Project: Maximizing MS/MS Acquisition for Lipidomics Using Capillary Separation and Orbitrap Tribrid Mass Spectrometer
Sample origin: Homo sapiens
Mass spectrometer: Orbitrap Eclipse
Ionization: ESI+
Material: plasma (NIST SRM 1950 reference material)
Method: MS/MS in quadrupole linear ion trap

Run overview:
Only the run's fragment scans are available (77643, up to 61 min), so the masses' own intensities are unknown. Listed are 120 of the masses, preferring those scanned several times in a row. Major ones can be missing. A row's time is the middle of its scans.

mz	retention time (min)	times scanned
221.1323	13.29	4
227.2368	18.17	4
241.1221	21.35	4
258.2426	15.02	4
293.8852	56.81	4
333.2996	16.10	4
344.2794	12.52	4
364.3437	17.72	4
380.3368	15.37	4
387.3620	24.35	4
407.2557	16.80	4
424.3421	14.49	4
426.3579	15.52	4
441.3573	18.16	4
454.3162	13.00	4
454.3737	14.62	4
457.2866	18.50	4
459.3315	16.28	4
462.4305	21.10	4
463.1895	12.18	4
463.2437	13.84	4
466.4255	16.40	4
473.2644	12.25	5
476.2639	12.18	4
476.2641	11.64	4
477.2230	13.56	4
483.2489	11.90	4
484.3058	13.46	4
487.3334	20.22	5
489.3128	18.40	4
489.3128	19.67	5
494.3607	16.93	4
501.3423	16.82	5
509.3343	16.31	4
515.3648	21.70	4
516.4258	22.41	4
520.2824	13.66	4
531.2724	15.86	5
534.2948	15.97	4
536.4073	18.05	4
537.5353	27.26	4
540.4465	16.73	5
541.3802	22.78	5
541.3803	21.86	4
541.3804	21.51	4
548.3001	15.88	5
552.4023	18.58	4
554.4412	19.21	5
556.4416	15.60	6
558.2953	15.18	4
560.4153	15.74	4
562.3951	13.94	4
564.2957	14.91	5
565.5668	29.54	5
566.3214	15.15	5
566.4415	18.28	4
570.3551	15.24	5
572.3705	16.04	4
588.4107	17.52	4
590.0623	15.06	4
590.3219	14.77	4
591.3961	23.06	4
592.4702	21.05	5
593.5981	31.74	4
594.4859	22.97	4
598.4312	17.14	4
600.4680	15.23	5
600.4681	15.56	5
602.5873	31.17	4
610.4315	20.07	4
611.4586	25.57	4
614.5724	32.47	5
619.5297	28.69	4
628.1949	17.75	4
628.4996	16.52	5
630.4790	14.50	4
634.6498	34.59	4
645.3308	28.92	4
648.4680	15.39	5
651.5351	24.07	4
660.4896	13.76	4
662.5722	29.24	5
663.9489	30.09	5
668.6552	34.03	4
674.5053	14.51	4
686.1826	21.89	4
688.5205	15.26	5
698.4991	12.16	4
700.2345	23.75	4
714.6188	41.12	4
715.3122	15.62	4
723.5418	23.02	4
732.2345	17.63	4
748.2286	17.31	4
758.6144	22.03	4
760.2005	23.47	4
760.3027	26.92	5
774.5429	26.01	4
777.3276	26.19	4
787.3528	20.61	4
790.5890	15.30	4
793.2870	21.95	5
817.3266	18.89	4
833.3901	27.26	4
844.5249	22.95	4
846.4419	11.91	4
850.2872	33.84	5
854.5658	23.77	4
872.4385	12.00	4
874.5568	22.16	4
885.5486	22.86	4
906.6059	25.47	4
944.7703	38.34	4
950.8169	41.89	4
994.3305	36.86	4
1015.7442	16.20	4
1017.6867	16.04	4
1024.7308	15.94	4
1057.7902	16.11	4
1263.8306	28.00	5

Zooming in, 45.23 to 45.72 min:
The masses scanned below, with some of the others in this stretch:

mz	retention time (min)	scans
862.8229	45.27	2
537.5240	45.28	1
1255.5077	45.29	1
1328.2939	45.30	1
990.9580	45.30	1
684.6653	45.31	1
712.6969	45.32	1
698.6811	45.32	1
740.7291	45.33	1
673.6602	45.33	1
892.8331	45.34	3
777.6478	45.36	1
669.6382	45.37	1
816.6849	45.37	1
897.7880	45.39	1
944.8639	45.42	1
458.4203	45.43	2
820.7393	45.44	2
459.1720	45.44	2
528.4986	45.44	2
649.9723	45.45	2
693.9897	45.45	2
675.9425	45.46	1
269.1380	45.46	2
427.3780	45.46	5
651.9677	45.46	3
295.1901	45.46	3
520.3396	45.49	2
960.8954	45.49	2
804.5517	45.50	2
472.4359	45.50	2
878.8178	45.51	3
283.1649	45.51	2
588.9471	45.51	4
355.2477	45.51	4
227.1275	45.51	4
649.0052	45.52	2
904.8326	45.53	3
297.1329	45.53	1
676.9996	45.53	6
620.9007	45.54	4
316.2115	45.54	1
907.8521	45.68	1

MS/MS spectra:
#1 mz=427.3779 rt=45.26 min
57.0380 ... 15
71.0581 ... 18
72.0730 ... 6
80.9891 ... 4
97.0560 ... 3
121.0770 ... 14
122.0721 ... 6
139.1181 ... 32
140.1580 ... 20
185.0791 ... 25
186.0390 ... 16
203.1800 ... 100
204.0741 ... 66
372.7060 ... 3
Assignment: The ion is C26H51O4+. This scan alone may not settle the call. Much of the strong signal is not assigned to this ion.

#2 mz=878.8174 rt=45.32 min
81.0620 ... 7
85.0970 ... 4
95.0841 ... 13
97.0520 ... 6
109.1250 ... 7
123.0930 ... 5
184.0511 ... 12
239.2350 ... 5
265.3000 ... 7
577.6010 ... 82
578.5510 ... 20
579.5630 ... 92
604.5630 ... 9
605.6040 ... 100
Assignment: Ion formula probably C55H108NO6+. This scan alone may not settle the call.

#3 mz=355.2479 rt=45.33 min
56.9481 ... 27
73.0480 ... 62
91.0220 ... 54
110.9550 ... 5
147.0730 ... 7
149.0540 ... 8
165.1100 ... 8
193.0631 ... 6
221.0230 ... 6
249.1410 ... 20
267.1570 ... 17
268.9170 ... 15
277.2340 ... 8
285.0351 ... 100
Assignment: Ion formula probably C20H35O5+. Another ion of the same compound would help confirm this. Much of the strong signal is not assigned to this ion.

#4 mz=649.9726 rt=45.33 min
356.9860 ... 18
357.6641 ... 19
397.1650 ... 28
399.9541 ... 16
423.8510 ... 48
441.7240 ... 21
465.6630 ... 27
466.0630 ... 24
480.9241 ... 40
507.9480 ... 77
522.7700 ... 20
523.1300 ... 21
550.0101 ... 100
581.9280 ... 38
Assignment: Reads as inorganic or metal-containing ion. (p = 0.65)

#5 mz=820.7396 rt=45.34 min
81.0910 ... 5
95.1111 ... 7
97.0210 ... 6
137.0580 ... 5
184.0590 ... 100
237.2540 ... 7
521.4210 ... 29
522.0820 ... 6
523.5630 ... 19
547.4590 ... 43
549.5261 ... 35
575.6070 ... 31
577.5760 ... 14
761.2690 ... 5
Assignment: Ion formula probably C51H98NO6+. (p = 0.74).
Peaks:
  184.0590: C8H10NO4+
  547.4590: C34H61NO4+•

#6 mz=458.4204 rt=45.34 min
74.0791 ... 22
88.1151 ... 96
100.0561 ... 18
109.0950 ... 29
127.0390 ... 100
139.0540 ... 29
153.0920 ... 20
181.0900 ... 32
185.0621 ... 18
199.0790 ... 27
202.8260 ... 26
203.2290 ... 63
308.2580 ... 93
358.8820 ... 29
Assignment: Ion formula probably C27H56NO4+. Much of the strong signal is not assigned to this ion.

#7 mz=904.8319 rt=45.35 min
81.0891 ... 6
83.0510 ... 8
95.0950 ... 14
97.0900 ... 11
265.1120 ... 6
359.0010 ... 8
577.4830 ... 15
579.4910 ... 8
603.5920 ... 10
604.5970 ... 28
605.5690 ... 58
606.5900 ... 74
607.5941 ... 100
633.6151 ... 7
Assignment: Ion formula probably C57H110NO6+.

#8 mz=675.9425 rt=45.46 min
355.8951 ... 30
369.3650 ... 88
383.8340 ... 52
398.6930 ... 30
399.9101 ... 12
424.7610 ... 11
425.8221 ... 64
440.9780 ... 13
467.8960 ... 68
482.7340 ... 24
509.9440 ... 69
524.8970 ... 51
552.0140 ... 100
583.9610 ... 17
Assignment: Reads as inorganic or metal-containing ion. (p = 0.65)

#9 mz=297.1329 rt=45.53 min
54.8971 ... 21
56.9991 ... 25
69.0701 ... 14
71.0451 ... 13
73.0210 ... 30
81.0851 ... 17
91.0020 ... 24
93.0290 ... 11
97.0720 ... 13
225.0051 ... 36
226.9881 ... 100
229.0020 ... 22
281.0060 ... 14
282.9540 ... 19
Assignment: No annotation.

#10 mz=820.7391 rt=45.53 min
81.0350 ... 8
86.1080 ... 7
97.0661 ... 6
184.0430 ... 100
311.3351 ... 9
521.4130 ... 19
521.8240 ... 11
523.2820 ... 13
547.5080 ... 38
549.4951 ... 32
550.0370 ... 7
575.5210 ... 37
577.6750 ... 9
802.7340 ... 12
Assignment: Ion formula probably C51H98NO6+. Much of the strong signal is not assigned to this ion.

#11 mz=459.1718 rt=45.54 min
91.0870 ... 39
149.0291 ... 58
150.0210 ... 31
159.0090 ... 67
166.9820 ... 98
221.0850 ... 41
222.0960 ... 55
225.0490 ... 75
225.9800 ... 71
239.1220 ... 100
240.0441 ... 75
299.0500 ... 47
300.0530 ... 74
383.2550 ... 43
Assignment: Unassigned.

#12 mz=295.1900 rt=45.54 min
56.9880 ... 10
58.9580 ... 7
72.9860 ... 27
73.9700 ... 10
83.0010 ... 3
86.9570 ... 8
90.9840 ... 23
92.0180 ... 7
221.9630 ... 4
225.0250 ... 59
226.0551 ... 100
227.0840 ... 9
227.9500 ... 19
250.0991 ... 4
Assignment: Reads as siloxane background ion. This scan alone may not settle the call. (p = 0.93)

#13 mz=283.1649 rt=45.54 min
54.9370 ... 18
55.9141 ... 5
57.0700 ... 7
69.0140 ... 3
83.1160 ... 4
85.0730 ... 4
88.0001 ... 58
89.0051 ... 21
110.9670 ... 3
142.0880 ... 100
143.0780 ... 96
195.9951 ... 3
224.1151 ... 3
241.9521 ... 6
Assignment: Ion formula probably C14H23N2O4+. This scan alone may not settle the call. Much of the strong signal is not assigned to this ion.

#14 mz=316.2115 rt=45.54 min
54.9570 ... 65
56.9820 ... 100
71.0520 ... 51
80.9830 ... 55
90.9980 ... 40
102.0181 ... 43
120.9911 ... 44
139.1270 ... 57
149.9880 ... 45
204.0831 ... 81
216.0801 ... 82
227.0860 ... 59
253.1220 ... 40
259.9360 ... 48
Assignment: Ion formula probably C16H30NO5+. Much of the strong signal is not assigned to this ion.

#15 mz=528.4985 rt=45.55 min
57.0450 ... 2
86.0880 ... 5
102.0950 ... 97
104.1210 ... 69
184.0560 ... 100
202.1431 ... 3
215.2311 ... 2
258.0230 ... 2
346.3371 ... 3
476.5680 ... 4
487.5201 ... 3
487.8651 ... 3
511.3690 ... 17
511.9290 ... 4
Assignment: Ion formula probably C32H66NO4+. Much of the strong signal is not assigned to this ion.

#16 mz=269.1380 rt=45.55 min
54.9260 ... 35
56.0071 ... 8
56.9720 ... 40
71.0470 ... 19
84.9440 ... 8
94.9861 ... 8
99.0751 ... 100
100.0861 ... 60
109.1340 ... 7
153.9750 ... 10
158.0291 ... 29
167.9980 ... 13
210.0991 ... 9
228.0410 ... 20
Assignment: Not annotated.

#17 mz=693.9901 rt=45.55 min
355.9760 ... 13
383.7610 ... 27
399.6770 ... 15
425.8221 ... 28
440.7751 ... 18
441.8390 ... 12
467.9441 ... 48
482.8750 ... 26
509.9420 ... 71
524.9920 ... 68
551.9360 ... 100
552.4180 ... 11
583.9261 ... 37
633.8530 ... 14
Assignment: Reads as inorganic or metal-containing ion. (p = 0.65)

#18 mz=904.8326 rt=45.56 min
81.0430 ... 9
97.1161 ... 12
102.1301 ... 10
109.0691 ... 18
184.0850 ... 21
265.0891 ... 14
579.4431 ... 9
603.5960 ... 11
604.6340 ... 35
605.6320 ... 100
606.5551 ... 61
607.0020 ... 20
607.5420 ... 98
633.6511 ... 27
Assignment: Ion formula probably C57H110NO6+.

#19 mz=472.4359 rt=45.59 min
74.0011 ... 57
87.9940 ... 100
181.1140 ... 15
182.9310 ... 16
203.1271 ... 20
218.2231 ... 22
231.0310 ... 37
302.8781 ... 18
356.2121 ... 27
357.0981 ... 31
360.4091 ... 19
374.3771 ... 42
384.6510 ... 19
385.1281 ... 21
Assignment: Ion formula probably C28H58NO4+.

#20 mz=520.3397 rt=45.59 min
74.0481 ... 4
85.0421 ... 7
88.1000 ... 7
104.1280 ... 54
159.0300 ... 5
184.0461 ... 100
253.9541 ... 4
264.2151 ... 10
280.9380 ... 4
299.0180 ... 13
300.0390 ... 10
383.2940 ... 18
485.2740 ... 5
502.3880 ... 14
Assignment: Ion formula probably C26H51NO7P+. This scan alone may not settle the call.

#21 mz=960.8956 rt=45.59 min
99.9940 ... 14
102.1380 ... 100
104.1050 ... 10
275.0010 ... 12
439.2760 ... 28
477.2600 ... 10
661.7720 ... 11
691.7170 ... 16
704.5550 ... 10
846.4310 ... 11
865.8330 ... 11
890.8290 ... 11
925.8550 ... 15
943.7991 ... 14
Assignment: Ion formula probably C61H118NO6+. Much of the strong signal is not assigned to this ion.

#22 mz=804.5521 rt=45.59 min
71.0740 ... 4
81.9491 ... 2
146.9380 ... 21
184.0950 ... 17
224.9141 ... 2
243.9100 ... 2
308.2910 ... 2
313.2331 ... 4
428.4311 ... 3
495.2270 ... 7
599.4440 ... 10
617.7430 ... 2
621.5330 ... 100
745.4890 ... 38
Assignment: Likely formula C44H80NO8P ([M+Na]+, ion C44H80NNaO8P+). This scan alone may not settle the call. (p = 0.82).
Peaks:
  313.2331: C16H34NaO4+

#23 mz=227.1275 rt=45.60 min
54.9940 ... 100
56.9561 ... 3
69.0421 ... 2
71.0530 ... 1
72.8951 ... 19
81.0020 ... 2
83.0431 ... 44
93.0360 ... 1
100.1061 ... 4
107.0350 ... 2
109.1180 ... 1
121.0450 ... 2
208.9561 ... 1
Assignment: The ion is C12H19O4+. This scan alone may not settle the call. Much of the strong signal is not assigned to this ion.

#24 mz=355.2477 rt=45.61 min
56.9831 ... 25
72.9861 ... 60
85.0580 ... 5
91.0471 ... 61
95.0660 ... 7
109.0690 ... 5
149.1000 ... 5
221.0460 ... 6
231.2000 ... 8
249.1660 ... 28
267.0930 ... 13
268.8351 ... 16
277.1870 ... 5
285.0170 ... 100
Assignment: Reads as siloxane background ion. This scan alone may not settle the call. (p = 0.93)

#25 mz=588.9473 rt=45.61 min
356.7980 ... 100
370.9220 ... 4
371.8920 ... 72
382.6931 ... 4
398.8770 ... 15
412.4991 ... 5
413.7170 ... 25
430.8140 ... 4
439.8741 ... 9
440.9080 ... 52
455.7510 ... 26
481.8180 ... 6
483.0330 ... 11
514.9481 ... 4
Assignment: Reads as inorganic or metal-containing ion. (p = 0.65)

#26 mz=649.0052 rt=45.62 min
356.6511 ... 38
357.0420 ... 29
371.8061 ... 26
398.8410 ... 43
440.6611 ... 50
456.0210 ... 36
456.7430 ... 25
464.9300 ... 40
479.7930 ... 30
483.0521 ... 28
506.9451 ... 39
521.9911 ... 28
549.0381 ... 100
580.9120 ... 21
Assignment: Reads as inorganic or metal-containing ion. (p = 0.65)

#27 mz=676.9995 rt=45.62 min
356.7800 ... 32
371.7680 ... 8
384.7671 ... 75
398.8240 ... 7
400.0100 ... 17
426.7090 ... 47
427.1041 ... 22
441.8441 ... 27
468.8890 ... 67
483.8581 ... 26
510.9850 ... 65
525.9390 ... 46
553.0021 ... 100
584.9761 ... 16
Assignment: Reads as inorganic or metal-containing ion. (p = 0.65)

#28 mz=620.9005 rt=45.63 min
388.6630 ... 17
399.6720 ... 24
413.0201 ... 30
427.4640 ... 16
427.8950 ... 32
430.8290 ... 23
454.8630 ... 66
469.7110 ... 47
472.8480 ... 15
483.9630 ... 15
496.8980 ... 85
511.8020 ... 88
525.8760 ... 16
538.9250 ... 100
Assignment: Reads as inorganic or metal-containing ion. (p = 0.65)

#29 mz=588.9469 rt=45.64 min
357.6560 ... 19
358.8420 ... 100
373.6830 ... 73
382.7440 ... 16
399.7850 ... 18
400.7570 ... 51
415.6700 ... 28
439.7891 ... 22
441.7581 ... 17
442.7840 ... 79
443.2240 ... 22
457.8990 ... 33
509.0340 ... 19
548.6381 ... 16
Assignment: Reads as inorganic or metal-containing ion. (p = 0.65)

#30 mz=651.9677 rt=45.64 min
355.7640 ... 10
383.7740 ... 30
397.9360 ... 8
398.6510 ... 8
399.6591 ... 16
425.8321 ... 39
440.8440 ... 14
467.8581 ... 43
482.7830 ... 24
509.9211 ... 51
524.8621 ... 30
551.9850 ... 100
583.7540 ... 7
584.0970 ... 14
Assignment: Reads as inorganic or metal-containing ion. (p = 0.65)

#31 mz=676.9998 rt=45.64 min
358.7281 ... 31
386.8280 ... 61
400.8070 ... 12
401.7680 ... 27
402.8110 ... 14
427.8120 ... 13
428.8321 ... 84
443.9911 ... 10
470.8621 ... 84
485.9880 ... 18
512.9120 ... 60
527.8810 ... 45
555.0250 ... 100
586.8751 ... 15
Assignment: Reads as inorganic or metal-containing ion. (p = 0.65)

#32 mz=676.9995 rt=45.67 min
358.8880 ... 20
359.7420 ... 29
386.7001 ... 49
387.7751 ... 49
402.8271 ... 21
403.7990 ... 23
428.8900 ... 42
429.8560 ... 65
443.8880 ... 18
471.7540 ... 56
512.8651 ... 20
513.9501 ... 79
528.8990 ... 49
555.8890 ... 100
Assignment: Reads as inorganic or metal-containing ion. (p = 0.65)

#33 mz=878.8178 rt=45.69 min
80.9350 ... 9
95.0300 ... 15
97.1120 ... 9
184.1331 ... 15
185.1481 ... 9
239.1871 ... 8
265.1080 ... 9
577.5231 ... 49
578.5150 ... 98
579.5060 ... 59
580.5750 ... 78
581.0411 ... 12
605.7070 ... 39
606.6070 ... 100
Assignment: The ion is C55H108NO6+.

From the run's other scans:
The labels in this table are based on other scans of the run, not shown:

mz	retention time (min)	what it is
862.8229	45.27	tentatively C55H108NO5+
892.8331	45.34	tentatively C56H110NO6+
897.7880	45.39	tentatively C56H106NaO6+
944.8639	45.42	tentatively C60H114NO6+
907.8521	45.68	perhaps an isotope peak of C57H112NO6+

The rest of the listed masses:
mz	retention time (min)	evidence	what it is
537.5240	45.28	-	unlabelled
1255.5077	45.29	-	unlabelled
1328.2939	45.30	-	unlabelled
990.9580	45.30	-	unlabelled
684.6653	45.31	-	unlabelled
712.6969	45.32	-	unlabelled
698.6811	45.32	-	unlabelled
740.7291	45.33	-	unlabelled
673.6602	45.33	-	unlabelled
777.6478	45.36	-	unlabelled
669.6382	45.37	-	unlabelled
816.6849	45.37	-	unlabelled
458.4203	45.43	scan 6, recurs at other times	tentatively C27H56NO4+ (the spectrum may be mixed) (perhaps background, or a peak's tail)
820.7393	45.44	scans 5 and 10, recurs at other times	tentatively C51H98NO6+ (perhaps background, or a peak's tail)
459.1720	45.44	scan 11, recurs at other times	unlabelled (perhaps background, or a peak's tail)
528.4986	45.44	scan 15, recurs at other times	tentatively C32H66NO4+ (the spectrum may be mixed) (perhaps background, or a peak's tail)
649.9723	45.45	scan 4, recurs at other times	probably an inorganic or metal-containing ion (perhaps background, or a peak's tail)
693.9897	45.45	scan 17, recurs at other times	probably an inorganic or metal-containing ion (perhaps background, or a peak's tail)
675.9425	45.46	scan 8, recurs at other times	probably an inorganic or metal-containing ion (perhaps background, or a peak's tail)
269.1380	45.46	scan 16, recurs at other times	unlabelled (perhaps background, or a peak's tail)
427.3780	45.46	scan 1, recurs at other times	probably C26H51O4+ (the spectrum may be mixed) (perhaps background, or a peak's tail)
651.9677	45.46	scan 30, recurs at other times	probably an inorganic or metal-containing ion (perhaps background, or a peak's tail)
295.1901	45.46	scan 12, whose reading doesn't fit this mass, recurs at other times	unlabelled (perhaps background, or a peak's tail)
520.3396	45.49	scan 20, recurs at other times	tentatively C26H51NO7P+ (perhaps background, or a peak's tail)
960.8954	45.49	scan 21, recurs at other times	tentatively C61H118NO6+ (the spectrum may be mixed) (perhaps background, or a peak's tail)
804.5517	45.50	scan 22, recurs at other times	probably C44H80NO8P [M+Na]+ (perhaps background, or a peak's tail)
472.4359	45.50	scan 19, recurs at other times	tentatively C28H58NO4+ (perhaps background, or a peak's tail)
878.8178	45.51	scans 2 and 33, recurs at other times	tentatively C55H108NO6+ (perhaps background, or a peak's tail)
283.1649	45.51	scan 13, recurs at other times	tentatively C14H23N2O4+ (the spectrum may be mixed) (perhaps background, or a peak's tail)
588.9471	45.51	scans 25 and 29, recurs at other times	probably an inorganic or metal-containing ion (perhaps background, or a peak's tail)
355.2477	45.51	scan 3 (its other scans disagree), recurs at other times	tentatively C20H35O5+ (the spectrum may be mixed) (perhaps background, or a peak's tail)
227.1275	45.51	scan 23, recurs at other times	probably C12H19O4+ (the spectrum may be mixed) (perhaps background, or a peak's tail)
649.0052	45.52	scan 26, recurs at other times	probably an inorganic or metal-containing ion (perhaps background, or a peak's tail)
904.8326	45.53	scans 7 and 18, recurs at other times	tentatively C57H110NO6+ (perhaps background, or a peak's tail)
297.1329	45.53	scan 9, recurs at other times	unlabelled (perhaps background, or a peak's tail)
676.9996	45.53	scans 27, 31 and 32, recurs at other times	probably an inorganic or metal-containing ion (perhaps background, or a peak's tail)
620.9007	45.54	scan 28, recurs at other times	probably an inorganic or metal-containing ion (perhaps background, or a peak's tail)
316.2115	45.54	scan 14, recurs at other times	tentatively C16H30NO5+ (the spectrum may be mixed) (perhaps background, or a peak's tail)